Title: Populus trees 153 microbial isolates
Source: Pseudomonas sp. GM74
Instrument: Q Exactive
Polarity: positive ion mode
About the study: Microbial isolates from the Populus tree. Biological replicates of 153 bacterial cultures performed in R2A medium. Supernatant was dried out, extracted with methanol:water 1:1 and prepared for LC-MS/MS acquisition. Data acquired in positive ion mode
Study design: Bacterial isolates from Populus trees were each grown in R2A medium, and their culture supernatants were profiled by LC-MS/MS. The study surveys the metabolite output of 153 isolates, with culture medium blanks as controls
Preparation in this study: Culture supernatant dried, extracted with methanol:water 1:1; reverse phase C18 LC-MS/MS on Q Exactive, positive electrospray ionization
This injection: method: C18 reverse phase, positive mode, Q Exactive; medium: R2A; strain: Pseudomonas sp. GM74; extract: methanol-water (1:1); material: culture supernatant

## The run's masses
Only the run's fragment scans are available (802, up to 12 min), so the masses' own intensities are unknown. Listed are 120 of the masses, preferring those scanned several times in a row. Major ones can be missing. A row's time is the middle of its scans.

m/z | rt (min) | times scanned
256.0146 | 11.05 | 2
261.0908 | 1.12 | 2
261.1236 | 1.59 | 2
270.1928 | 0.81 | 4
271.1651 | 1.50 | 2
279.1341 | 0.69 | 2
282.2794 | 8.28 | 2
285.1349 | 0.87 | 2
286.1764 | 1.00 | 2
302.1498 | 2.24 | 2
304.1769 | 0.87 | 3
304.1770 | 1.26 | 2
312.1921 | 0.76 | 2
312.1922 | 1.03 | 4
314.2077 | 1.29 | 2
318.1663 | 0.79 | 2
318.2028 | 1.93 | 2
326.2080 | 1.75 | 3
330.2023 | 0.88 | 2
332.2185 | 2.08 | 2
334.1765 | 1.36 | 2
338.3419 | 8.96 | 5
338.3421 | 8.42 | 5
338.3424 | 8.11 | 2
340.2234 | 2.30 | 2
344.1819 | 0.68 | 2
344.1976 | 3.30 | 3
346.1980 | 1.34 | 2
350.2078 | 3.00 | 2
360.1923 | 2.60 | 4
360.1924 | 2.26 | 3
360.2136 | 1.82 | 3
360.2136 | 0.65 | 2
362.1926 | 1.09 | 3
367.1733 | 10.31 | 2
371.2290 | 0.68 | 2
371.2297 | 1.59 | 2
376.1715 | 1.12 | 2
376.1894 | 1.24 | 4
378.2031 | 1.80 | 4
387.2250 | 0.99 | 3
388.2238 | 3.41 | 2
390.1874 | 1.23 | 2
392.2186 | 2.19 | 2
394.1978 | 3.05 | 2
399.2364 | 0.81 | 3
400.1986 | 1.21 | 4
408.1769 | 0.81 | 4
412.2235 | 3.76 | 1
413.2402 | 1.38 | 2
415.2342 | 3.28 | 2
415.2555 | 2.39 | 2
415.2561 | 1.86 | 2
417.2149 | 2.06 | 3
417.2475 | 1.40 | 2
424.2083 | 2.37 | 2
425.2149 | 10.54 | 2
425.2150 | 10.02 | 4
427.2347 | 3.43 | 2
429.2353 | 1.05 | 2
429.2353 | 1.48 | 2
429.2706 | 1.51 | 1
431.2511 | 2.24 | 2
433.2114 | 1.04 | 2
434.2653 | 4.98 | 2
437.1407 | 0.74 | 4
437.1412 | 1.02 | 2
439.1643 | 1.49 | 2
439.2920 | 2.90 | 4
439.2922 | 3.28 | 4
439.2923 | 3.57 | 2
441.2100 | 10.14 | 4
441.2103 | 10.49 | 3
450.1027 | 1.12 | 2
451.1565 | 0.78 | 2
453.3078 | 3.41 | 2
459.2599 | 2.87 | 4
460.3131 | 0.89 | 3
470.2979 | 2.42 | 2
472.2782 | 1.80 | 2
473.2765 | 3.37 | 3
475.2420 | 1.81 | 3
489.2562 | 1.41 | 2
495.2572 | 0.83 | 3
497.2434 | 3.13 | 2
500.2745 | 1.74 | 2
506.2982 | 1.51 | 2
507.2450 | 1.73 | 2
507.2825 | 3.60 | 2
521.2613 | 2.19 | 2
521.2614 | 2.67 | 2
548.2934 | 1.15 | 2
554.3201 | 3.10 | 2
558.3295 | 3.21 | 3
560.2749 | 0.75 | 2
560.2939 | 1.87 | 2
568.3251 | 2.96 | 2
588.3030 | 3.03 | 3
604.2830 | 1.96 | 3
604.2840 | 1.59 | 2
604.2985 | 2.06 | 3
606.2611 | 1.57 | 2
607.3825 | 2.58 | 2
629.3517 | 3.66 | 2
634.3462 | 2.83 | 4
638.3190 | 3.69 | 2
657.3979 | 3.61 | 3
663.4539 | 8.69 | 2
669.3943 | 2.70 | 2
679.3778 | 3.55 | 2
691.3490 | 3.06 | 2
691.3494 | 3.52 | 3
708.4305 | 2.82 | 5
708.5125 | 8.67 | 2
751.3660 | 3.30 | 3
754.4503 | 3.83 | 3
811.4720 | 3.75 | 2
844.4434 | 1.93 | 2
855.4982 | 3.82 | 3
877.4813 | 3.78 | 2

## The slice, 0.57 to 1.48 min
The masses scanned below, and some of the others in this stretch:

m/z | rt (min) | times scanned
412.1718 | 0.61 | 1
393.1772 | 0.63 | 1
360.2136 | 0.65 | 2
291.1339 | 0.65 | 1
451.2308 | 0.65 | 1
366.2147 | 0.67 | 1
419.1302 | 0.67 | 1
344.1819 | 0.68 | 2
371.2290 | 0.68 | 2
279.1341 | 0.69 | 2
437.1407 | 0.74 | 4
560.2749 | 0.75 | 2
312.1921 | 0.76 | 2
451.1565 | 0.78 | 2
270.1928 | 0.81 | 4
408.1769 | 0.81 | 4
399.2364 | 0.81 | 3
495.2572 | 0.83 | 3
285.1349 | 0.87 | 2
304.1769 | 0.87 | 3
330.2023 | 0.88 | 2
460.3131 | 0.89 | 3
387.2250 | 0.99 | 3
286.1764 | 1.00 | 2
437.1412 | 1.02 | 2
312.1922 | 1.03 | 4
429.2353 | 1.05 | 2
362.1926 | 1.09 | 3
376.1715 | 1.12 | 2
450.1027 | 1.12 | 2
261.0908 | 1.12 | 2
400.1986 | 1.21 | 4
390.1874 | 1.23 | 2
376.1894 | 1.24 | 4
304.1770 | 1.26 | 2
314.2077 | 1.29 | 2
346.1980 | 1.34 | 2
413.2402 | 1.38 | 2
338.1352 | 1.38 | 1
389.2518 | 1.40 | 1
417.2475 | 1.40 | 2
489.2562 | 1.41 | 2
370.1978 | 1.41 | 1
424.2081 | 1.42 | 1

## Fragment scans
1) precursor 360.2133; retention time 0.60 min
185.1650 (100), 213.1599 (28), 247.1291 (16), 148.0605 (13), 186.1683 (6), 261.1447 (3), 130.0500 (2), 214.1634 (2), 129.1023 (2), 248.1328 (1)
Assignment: C16H30N3O6+; most likely C16H29N3O6 as [M+H]+. No structure assigned. Likely class: Polypeptides.
Candidates for C16H29N3O6 [M+H]+, with the chance of each:
  Leu-Val-Glu, CC(C)CC(N)C(=O)NC(C(=O)NC(CCC(=O)O)C(=O)O)C(C)C 0.07
  Ile-Val-Glu, CCC(C)C(N)C(=O)NC(C(=O)NC(CCC(=O)O)C(=O)O)C(C)C 0.05
  none of these 0.88
Fragment ions:
  m/z 247.1291 C10H19N2O5+
  m/z 213.1599 C11H21N2O2+
  m/z 185.1650 C10H21N2O+
  m/z 148.0605 C5H10NO4+

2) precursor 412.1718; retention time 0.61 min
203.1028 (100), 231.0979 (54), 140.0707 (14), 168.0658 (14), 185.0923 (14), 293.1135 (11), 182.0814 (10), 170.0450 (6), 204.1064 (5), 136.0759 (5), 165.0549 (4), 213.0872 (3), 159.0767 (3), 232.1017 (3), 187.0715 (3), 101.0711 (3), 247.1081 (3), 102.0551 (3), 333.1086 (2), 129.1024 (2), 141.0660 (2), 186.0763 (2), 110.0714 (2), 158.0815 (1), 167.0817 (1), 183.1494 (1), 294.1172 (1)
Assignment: [M+H]+ of C18H25N3O8; a weak lead is Thr-Glu-Tyr, CC(O)C(N)C(=O)NC(CCC(=O)O)C(=O)NC(Cc1ccc(O)cc1)C(=O)O or something close to it.
Candidates for C18H25N3O8 [M+H]+, with the chance of each:
  Thr-Glu-Tyr, CC(O)C(N)C(=O)NC(CCC(=O)O)C(=O)NC(Cc1ccc(O)cc1)C(=O)O 0.25
  none of these 0.75
Fragment ions:
  m/z 293.1135 C14H17N2O5+
  m/z 231.0979 C9H15N2O5+
  m/z 203.1028 C8H15N2O4+
  m/z 185.0923 C8H13N2O3+
  m/z 182.0814 C9H12NO3+
  m/z 170.0450 C7H8NO4+
  m/z 168.0658 C8H10NO3+
  m/z 140.0707 C7H10NO2+
  m/z 136.0759 C8H10NO+

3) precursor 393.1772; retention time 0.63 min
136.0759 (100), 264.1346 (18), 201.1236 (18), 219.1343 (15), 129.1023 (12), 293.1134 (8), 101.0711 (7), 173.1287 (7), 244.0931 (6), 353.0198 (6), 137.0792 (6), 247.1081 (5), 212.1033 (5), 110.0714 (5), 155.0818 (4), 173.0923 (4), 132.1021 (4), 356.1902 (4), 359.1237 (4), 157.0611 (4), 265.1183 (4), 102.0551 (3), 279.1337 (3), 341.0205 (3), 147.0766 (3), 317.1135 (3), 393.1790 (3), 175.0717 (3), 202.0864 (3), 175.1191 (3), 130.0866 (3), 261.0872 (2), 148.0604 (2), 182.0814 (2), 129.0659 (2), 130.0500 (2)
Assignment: C18H25N4O6+; most likely C18H24N4O6 as [M+H]+. No structure assigned. This scan alone may not settle the call.
Fragment ions:
  m/z 393.1790 C18H25N4O6+ (precursor)
  m/z 293.1134 C14H17N2O5+
  m/z 264.1346 C13H18N3O3+
  m/z 247.1081 C13H15N2O3+
  m/z 244.0931 C9H14N3O5+
  m/z 219.1343 C9H19N2O4+
  m/z 212.1033 C9H14N3O3+
  m/z 201.1236 C9H17N2O3+
  m/z 173.1287 C8H17N2O2+
  m/z 173.0923 C7H13N2O3+
  m/z 155.0818 C7H11N2O2+
  m/z 136.0759 C8H10NO+
  m/z 132.1021 C6H14NO2+
  m/z 110.0714 C5H8N3+
  m/z 101.0711 C4H9N2O+

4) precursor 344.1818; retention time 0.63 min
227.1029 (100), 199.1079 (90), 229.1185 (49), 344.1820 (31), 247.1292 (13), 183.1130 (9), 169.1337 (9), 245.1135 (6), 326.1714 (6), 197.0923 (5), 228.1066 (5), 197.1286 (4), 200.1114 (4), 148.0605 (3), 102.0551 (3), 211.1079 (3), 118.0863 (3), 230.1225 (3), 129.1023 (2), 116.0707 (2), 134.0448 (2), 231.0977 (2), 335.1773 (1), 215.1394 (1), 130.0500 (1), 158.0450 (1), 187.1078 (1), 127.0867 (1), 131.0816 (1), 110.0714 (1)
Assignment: [M+H]+ of C15H25N3O6; a weak lead is Pro-Glu-Val, CC(C)C(NC(=O)C(CCC(=O)O)NC(=O)C1CCCN1)C(=O)O or something close to it. Likely class: Carboxylic acids and derivatives.
Fragment ions:
  m/z 344.1820 C15H26N3O6+ (precursor)
  m/z 326.1714 C15H24N3O5+
  m/z 247.1292 C10H19N2O5+
  m/z 245.1135 C10H17N2O5+
  m/z 229.1185 C10H17N2O4+
  m/z 227.1029 C10H15N2O4+
  m/z 199.1079 C9H15N2O3+
  m/z 197.1286 C10H17N2O2+
  m/z 197.0923 C9H13N2O3+
  m/z 183.1130 C9H15N2O2+
  m/z 169.1337 C9H17N2O+

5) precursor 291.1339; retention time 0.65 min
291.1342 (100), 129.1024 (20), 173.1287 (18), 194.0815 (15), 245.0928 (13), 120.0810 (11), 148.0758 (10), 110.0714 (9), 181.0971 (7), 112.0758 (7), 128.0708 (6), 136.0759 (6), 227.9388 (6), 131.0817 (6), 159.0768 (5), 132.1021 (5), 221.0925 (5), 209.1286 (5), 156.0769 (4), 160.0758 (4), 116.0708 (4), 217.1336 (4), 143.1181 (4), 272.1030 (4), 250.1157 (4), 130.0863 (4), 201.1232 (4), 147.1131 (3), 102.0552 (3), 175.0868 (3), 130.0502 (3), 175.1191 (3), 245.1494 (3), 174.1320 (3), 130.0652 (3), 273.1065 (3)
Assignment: C15H19N2O4+; most likely C15H18N2O4 as [M+H]+. No structure assigned. This scan alone may not settle the call.
Candidates for C15H18N2O4 [M+H]+, with the chance of each:
  2-(butanoylamino)-3-(5-hydroxy-1H-indol-3-yl)propanoic acid, CCCC(=O)NC(Cc1c[nH]c2ccc(O)cc12)C(=O)O 0.23
  none of these 0.77
Fragment ions:
  m/z 291.1342 C15H19N2O4+ (precursor)
  m/z 245.0928 C13H13N2O3+
  m/z 221.0925 C11H13N2O3+
  m/z 217.1336 C13H17N2O+
  m/z 209.1286 C11H17N2O2+
  m/z 194.0815 C10H12NO3+
  m/z 181.0971 C9H13N2O2+
  m/z 175.0868 C10H11N2O+
  m/z 160.0758 C10H10NO+
  m/z 159.0768 C6H11N2O3+
  m/z 148.0758 C9H10NO+
  m/z 143.1181 C7H15N2O+
  m/z 136.0759 C8H10NO+
  m/z 132.1021 C6H14NO2+
  m/z 131.0817 C5H11N2O2+
  m/z 130.0863 C6H12NO2+
  m/z 130.0652 C9H8N+
  m/z 130.0502 C5H8NO3+
  m/z 128.0708 C6H10NO2+
  m/z 116.0708 C5H10NO2+
  m/z 112.0758 C6H10NO+
  m/z 102.0552 C4H8NO2+

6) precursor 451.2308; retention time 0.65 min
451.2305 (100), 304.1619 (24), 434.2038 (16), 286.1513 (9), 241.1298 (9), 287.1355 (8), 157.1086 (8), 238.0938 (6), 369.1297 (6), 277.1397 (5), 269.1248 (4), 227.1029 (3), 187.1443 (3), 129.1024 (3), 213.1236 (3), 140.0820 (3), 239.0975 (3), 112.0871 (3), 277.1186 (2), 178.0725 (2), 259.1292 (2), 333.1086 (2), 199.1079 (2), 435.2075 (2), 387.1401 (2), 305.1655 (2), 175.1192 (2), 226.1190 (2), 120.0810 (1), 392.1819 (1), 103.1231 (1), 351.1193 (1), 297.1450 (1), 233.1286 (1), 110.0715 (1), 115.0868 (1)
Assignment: [M+H]+ of C20H30N6O6; a weak lead is Arg-Glu-Phe, NC(N)=NCCCC(N)C(=O)NC(CCC(=O)O)C(=O)NC(Cc1ccccc1)C(=O)O or something close to it.
Candidates for C20H30N6O6 [M+H]+, with the chance of each:
  Arg-Glu-Phe, NC(N)=NCCCC(N)C(=O)NC(CCC(=O)O)C(=O)NC(Cc1ccccc1)C(=O)O 0.29
  none of these 0.71
Fragment ions:
  m/z 451.2305 C20H31N6O6+ (precursor)
  m/z 434.2038 C20H28N5O6+
  m/z 392.1819 C19H26N3O6+
  m/z 333.1086 C16H17N2O6+
  m/z 304.1619 C11H22N5O5+
  m/z 297.1450 C14H21N2O5+
  m/z 287.1355 C11H19N4O5+
  m/z 286.1513 C11H20N5O4+
  m/z 277.1397 C11H21N2O6+
  m/z 277.1186 C14H17N2O4+
  m/z 269.1248 C11H17N4O4+
  m/z 259.1292 C11H19N2O5+
  m/z 241.1298 C10H17N4O3+
  m/z 238.0938 C9H12N5O3+
  m/z 233.1286 C13H17N2O2+
  m/z 227.1029 C10H15N2O4+
  m/z 226.1190 C10H16N3O3+
  m/z 213.1236 C10H17N2O3+
  m/z 199.1079 C9H15N2O3+
  m/z 187.1443 C9H19N2O2+
  m/z 178.0725 C7H8N5O+
  m/z 175.1192 C6H15N4O2+
  m/z 157.1086 C6H13N4O+
  m/z 140.0820 C6H10N3O+
  m/z 112.0871 C5H10N3+
  m/z 103.1231 C5H15N2+

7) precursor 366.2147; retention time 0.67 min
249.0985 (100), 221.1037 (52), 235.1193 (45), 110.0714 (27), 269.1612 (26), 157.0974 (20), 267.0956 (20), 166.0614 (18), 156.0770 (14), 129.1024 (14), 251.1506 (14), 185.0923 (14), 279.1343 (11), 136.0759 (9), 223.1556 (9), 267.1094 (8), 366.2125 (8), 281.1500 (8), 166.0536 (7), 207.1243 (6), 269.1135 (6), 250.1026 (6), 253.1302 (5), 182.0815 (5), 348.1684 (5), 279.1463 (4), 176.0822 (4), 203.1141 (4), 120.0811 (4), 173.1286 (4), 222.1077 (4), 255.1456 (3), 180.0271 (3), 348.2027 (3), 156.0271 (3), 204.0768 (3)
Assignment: C17H28N5O4+; most likely C17H27N5O4 as [M+H]+. No structure assigned.
Candidates for C17H27N5O4 [M+H]+, with the chance of each:
  CC(C)CC(NC(=O)C(Cc1cnc[nH]1)NC(=O)C1CCCN1)C(=O)O 0.11
  CCC(C)C(NC(=O)C(Cc1cnc[nH]1)NC(=O)C1CCCN1)C(=O)O 0.06
  none of these 0.83
Fragment ions:
  m/z 366.2125 C17H28N5O4+ (precursor)
  m/z 281.1500 C14H21N2O4+
  m/z 279.1463 C13H19N4O3+
  m/z 279.1343 C14H19N2O4+
  m/z 269.1612 C12H21N4O3+
  m/z 267.1094 C11H15N4O4+
  m/z 267.0956 C10H13N5O4+•
  m/z 253.1302 C11H17N4O3+
  m/z 251.1506 C12H19N4O2+
  m/z 249.0985 C11H13N4O3+
  m/z 235.1193 C11H15N4O2+
  m/z 223.1556 C11H19N4O+
  m/z 221.1037 C10H13N4O2+
  m/z 207.1243 C10H15N4O+
  m/z 203.1141 C7H15N4O3+
  m/z 185.0923 C8H13N2O3+
  m/z 182.0815 C9H12NO3+
  m/z 176.0822 C9H10N3O+
  m/z 166.0614 C7H8N3O2+
  m/z 157.0974 C7H13N2O2+
  m/z 156.0770 C6H10N3O2+
  m/z 136.0759 C8H10NO+
  m/z 110.0714 C5H8N3+

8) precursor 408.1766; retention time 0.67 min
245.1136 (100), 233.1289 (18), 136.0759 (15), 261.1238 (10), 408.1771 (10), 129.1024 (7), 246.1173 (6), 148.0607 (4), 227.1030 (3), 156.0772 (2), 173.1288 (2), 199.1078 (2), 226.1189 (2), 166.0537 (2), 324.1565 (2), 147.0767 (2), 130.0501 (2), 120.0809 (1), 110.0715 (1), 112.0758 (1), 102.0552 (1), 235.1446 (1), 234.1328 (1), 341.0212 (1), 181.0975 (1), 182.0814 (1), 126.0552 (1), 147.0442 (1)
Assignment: [M+H]+ of C19H25N3O7; a weak lead is Tyr-Pro-Glu, NC(Cc1ccc(O)cc1)C(=O)N1CCCC1C(=O)NC(CCC(=O)O)C(=O)O or something close to it.
Candidates for C19H25N3O7 [M+H]+, with the chance of each:
  Tyr-Pro-Glu, NC(Cc1ccc(O)cc1)C(=O)N1CCCC1C(=O)NC(CCC(=O)O)C(=O)O 0.34
  none of these 0.66
Fragment ions:
  m/z 408.1771 C19H26N3O7+ (precursor)
  m/z 261.1238 C14H17N2O3+
  m/z 245.1136 C10H17N2O5+
  m/z 233.1289 C13H17N2O2+
  m/z 148.0607 C5H10NO4+
  m/z 136.0759 C8H10NO+

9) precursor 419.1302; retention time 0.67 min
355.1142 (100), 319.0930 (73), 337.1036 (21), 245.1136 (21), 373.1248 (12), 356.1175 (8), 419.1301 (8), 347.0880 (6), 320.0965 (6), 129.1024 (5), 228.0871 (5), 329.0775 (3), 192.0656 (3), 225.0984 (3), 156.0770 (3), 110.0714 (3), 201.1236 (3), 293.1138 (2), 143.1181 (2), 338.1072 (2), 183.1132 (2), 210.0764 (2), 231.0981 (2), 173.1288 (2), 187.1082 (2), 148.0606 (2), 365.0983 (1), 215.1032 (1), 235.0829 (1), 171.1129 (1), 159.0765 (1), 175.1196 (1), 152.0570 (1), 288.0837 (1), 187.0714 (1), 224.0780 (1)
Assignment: C16H23N2O11+; most likely C16H22N2O11 as [M+H]+. No structure assigned.
Fragment ions:
  m/z 419.1301 C16H23N2O11+ (precursor)
  m/z 373.1248 C15H21N2O9+
  m/z 355.1142 C15H19N2O8+
  m/z 347.0880 C16H15N2O7+
  m/z 337.1036 C15H17N2O7+
  m/z 319.0930 C15H15N2O6+
  m/z 245.1136 C10H17N2O5+
  m/z 228.0871 C10H14NO5+

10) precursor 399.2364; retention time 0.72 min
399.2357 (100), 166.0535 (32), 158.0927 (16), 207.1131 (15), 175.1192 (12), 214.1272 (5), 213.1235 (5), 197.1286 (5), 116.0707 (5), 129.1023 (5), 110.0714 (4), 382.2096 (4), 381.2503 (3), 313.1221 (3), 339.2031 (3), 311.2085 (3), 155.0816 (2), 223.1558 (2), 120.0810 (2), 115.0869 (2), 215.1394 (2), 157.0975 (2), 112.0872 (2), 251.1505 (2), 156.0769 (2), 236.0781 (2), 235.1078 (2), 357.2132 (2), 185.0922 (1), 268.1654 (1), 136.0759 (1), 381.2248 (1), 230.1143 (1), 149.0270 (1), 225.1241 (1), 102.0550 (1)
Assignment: C17H31N6O5+; most likely C17H30N6O5 as [M+H]+. No structure assigned. This scan alone may not settle the call.
Fragment ions:
  m/z 399.2357 C17H31N6O5+ (precursor)
  m/z 382.2096 C17H28N5O5+
  m/z 381.2248 C17H29N6O4+
  m/z 357.2132 C16H29N4O5+
  m/z 339.2031 C16H27N4O4+
  m/z 311.2085 C15H27N4O3+
  m/z 268.1654 C13H22N3O3+
  m/z 251.1505 C12H19N4O2+
  m/z 235.1078 C12H15N2O3+
  m/z 223.1558 C11H19N4O+
  m/z 215.1394 C10H19N2O3+
  m/z 213.1235 C10H17N2O3+
  m/z 207.1131 C11H15N2O2+
  m/z 197.1286 C10H17N2O2+
  m/z 185.0922 C8H13N2O3+
  m/z 175.1192 C6H15N4O2+
  m/z 166.0535 C11H6N2+•
  m/z 158.0927 C6H12N3O2+
  m/z 157.0975 C7H13N2O2+
  m/z 156.0769 C6H10N3O2+
  m/z 155.0816 C7H11N2O2+
  m/z 136.0759 C8H10NO+
  m/z 116.0707 C5H10NO2+
  m/z 115.0869 C5H11N2O+
  m/z 112.0872 C5H10N3+
  m/z 110.0714 C5H8N3+

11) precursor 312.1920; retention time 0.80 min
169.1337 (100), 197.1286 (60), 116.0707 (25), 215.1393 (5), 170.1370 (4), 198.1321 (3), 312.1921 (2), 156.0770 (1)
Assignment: [M+H]+ of C15H25N3O4; a weak lead is Pro-Val-Pro, CC(C)C(NC(=O)C1CCCN1)C(=O)N1CCCC1C(=O)O or something close to it.
Candidates for C15H25N3O4 [M+H]+, with the chance of each:
  Pro-Val-Pro, CC(C)C(NC(=O)C1CCCN1)C(=O)N1CCCC1C(=O)O 0.42
  Val-pro-pro, CC(C)C(N)C(=O)N1CCCC1C(=O)N1CCCC1C(=O)O 0.11
  none of these 0.47
Fragment ions:
  m/z 312.1921 C15H26N3O4+ (precursor)
  m/z 215.1393 C10H19N2O3+
  m/z 197.1286 C10H17N2O2+
  m/z 169.1337 C9H17N2O+
  m/z 116.0707 C5H10NO2+

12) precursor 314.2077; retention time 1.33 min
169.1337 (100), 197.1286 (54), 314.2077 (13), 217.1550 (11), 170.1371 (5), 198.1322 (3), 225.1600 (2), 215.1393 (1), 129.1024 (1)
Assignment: [M+H]+ of C15H27N3O4; probably Pro-Val-Val, CC(C)C(NC(=O)C(NC(=O)C1CCCN1)C(C)C)C(=O)O or a near isomer. Likely class: Polypeptides.
Fragment ions:
  m/z 314.2077 C15H28N3O4+ (precursor)
  m/z 217.1550 C10H21N2O3+
  m/z 197.1286 C10H17N2O2+
  m/z 169.1337 C9H17N2O+

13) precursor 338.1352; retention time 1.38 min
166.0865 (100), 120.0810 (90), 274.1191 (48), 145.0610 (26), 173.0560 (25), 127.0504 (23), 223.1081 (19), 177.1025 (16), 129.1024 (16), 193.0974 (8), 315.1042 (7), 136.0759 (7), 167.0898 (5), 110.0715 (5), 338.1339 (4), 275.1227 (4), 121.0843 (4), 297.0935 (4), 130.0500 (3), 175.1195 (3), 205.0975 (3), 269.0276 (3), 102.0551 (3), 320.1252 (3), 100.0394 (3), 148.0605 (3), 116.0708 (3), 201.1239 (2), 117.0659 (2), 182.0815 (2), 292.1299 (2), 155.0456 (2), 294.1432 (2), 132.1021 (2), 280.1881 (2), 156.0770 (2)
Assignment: [M+H]+ of C15H19N3O6; a weak lead is Asp-Gly-Phe, NC(CC(=O)O)C(=O)NCC(=O)NC(Cc1ccccc1)C(=O)O or something close to it.
Fragment ions:
  m/z 338.1339 C15H20N3O6+ (precursor)
  m/z 274.1191 C14H16N3O3+
  m/z 223.1081 C11H15N2O3+
  m/z 193.0974 C10H13N2O2+
  m/z 177.1025 C10H13N2O+
  m/z 173.0560 C6H9N2O4+
  m/z 166.0865 C9H12NO2+
  m/z 145.0610 C5H9N2O3+
  m/z 136.0759 C8H10NO+
  m/z 127.0504 C5H7N2O2+
  m/z 110.0715 C5H8N3+

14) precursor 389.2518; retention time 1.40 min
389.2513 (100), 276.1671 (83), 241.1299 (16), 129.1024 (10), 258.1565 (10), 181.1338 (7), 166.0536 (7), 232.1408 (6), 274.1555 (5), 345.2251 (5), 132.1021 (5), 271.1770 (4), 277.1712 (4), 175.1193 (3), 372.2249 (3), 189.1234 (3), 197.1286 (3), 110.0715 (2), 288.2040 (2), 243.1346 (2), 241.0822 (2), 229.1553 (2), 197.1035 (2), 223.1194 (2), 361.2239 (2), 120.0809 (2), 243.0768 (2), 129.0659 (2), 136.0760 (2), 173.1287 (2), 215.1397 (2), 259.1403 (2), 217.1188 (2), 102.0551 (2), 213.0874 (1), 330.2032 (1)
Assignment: C16H33N6O5+; most likely C16H32N6O5 as [M+H]+. No structure assigned. Likely class: Polypeptides.
Fragment ions:
  m/z 389.2513 C16H33N6O5+ (precursor)
  m/z 345.2251 C14H29N6O4+
  m/z 276.1671 C10H22N5O4+
  m/z 274.1555 C15H20N3O2+
  m/z 271.1770 C12H23N4O3+
  m/z 258.1565 C10H20N5O3+
  m/z 241.1299 C10H17N4O3+
  m/z 232.1408 C8H18N5O3+
  m/z 181.1338 C10H17N2O+
  m/z 132.1021 C6H14NO2+

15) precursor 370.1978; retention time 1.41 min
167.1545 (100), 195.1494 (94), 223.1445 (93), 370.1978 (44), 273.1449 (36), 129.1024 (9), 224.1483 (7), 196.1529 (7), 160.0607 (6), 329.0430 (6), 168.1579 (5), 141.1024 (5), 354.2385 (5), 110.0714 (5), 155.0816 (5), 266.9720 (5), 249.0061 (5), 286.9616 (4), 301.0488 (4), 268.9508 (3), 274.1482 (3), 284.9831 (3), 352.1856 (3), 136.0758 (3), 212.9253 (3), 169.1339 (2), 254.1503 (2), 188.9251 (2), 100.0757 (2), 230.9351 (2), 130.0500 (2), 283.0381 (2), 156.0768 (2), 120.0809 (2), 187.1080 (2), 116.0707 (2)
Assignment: C17H28N3O6+; most likely C17H27N3O6 as [M+H]+. No structure assigned.
Fragment ions:
  m/z 370.1978 C17H28N3O6+ (precursor)
  m/z 273.1449 C12H21N2O5+
  m/z 223.1445 C12H19N2O2+
  m/z 195.1494 C11H19N2O+
  m/z 167.1545 C10H19N2+
  m/z 160.0607 C6H10NO4+
  m/z 155.0816 C7H11N2O2+
  m/z 141.1024 C7H13N2O+
  m/z 110.0714 C5H8N3+

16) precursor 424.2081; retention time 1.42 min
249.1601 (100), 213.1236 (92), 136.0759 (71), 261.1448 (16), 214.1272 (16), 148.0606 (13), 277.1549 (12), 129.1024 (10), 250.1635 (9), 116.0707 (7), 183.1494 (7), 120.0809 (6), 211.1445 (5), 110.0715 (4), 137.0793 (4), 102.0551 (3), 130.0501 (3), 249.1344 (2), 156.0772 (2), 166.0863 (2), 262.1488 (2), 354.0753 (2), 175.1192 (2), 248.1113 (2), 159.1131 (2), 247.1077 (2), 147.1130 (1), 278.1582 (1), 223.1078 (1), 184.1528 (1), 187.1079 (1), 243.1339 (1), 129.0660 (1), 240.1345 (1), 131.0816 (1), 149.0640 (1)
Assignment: C20H30N3O7+; most likely C20H29N3O7 as [M+H]+. No structure assigned. Likely class: Polypeptides.
Candidates for C20H29N3O7 [M+H]+, with the chance of each:
  Tyr-Leu-Glu, CC(C)CC(NC(=O)C(N)Cc1ccc(O)cc1)C(=O)NC(CCC(=O)O)C(=O)O 0.10
  Leu-Tyr-Glu, CC(C)CC(N)C(=O)NC(Cc1ccc(O)cc1)C(=O)NC(CCC(=O)O)C(=O)O 0.04
  none of these 0.86
Fragment ions:
  m/z 277.1549 C15H21N2O3+
  m/z 261.1448 C11H21N2O5+
  m/z 249.1601 C14H21N2O2+
  m/z 213.1236 C10H17N2O3+
  m/z 211.1445 C11H19N2O2+
  m/z 183.1494 C10H19N2O+
  m/z 148.0606 C5H10NO4+
  m/z 136.0759 C8H10NO+
  m/z 116.0707 C5H10NO2+
  m/z 110.0715 C5H8N3+

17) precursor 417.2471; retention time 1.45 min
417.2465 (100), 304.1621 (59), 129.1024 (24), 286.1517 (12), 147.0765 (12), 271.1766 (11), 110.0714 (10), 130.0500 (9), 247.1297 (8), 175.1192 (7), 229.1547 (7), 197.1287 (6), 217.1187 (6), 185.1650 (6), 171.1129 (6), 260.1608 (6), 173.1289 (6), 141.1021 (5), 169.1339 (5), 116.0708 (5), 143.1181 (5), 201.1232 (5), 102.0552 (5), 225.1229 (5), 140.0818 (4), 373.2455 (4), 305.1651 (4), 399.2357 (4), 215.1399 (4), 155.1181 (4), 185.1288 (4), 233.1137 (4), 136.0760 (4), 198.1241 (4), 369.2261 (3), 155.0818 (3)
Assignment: Ion formula probably C17H33N6O6+. This scan alone may not settle the call.
Fragment ions:
  m/z 417.2465 C17H33N6O6+ (precursor)
  m/z 399.2357 C17H31N6O5+
  m/z 369.2261 C16H29N6O4+
  m/z 304.1621 C11H22N5O5+
  m/z 286.1517 C11H20N5O4+
  m/z 271.1766 C12H23N4O3+
  m/z 260.1608 C11H22N3O4+
  m/z 247.1297 C10H19N2O5+
  m/z 233.1137 C9H17N2O5+
  m/z 229.1547 C11H21N2O3+
  m/z 225.1229 C11H17N2O3+
  m/z 217.1187 C9H17N2O4+
  m/z 215.1399 C10H19N2O3+
  m/z 201.1232 C9H17N2O3+
  m/z 198.1241 C9H16N3O2+
  m/z 197.1287 C10H17N2O2+
  m/z 185.1650 C10H21N2O+
  m/z 185.1288 C9H17N2O2+
  m/z 175.1192 C6H15N4O2+
  m/z 173.1289 C8H17N2O2+
  m/z 171.1129 C8H15N2O2+
  m/z 169.1339 C9H17N2O+
  m/z 155.1181 C8H15N2O+
  m/z 155.0818 C7H11N2O2+
  m/z 147.0765 C5H11N2O3+
  m/z 143.1181 C7H15N2O+
  m/z 141.1021 C7H13N2O+
  m/z 140.0818 C6H10N3O+
  m/z 136.0760 C8H10NO+
  m/z 130.0500 C5H8NO3+
  m/z 116.0708 C5H10NO2+
  m/z 110.0714 C5H8N3+
  m/z 102.0552 C4H8NO2+

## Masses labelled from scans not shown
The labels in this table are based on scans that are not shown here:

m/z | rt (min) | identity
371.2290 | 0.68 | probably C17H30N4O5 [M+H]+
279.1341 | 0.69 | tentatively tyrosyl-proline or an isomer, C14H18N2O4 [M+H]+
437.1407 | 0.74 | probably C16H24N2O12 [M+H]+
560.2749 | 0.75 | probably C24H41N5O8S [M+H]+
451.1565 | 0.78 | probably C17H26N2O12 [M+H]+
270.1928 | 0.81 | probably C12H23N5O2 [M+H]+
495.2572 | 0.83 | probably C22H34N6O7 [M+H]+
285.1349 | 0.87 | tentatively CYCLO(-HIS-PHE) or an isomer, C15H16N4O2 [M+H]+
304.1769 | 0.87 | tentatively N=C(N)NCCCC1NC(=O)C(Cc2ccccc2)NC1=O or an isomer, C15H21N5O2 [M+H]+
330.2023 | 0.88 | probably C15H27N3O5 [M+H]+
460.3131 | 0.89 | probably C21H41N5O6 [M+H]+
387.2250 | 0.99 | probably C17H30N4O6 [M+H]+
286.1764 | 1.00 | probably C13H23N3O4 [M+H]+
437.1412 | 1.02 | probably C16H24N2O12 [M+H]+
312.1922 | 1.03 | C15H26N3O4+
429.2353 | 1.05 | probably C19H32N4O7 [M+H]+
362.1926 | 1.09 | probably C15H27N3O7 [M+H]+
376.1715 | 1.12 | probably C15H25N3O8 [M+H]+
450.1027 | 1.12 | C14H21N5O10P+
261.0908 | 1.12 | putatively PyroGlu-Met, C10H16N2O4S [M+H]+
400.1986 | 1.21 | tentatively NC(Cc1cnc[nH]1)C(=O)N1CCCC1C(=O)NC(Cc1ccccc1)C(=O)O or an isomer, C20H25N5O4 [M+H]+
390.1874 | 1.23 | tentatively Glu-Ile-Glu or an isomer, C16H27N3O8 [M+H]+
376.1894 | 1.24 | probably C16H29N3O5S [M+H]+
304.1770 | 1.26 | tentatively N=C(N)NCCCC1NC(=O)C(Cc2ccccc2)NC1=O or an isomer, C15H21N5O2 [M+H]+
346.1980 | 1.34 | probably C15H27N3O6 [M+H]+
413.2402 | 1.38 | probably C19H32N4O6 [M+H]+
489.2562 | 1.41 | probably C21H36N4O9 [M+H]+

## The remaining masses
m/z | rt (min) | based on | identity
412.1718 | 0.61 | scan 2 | tentatively Thr-Glu-Tyr or an isomer, C18H25N3O8 [M+H]+
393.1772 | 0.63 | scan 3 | probably C18H24N4O6 [M+H]+
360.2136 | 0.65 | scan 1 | probably C16H29N3O6 [M+H]+
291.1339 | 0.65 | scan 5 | probably C15H18N2O4 [M+H]+
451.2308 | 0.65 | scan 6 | tentatively Arg-Glu-Phe or an isomer, C20H30N6O6 [M+H]+
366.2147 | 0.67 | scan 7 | probably C17H27N5O4 [M+H]+
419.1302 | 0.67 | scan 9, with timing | probably [M+H-H2O]+ of the molecule that gives 437.1407 (C16H24N2O12)
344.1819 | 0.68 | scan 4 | tentatively Pro-Glu-Val or an isomer, C15H25N3O6 [M+H]+
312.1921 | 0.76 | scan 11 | tentatively Pro-Val-Pro or an isomer, C15H25N3O4 [M+H]+
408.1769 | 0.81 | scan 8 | tentatively Tyr-Pro-Glu or an isomer, C19H25N3O7 [M+H]+
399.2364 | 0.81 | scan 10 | probably C17H30N6O5 [M+H]+
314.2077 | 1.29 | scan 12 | likely Pro-Val-Val or an isomer, C15H27N3O4 [M+H]+
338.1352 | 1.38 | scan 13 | tentatively Asp-Gly-Phe or an isomer, C15H19N3O6 [M+H]+
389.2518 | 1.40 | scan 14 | probably C16H32N6O5 [M+H]+
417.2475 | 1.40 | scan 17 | tentatively C17H33N6O6+
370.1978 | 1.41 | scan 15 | probably C17H27N3O6 [M+H]+
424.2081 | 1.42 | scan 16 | probably C20H29N3O7 [M+H]+

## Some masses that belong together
- At 0.74 min, 2 masses probably come from one molecule, C16H24N2O12: 437.1407 [M+H]+ and 419.1302 [M+H-H2O]+.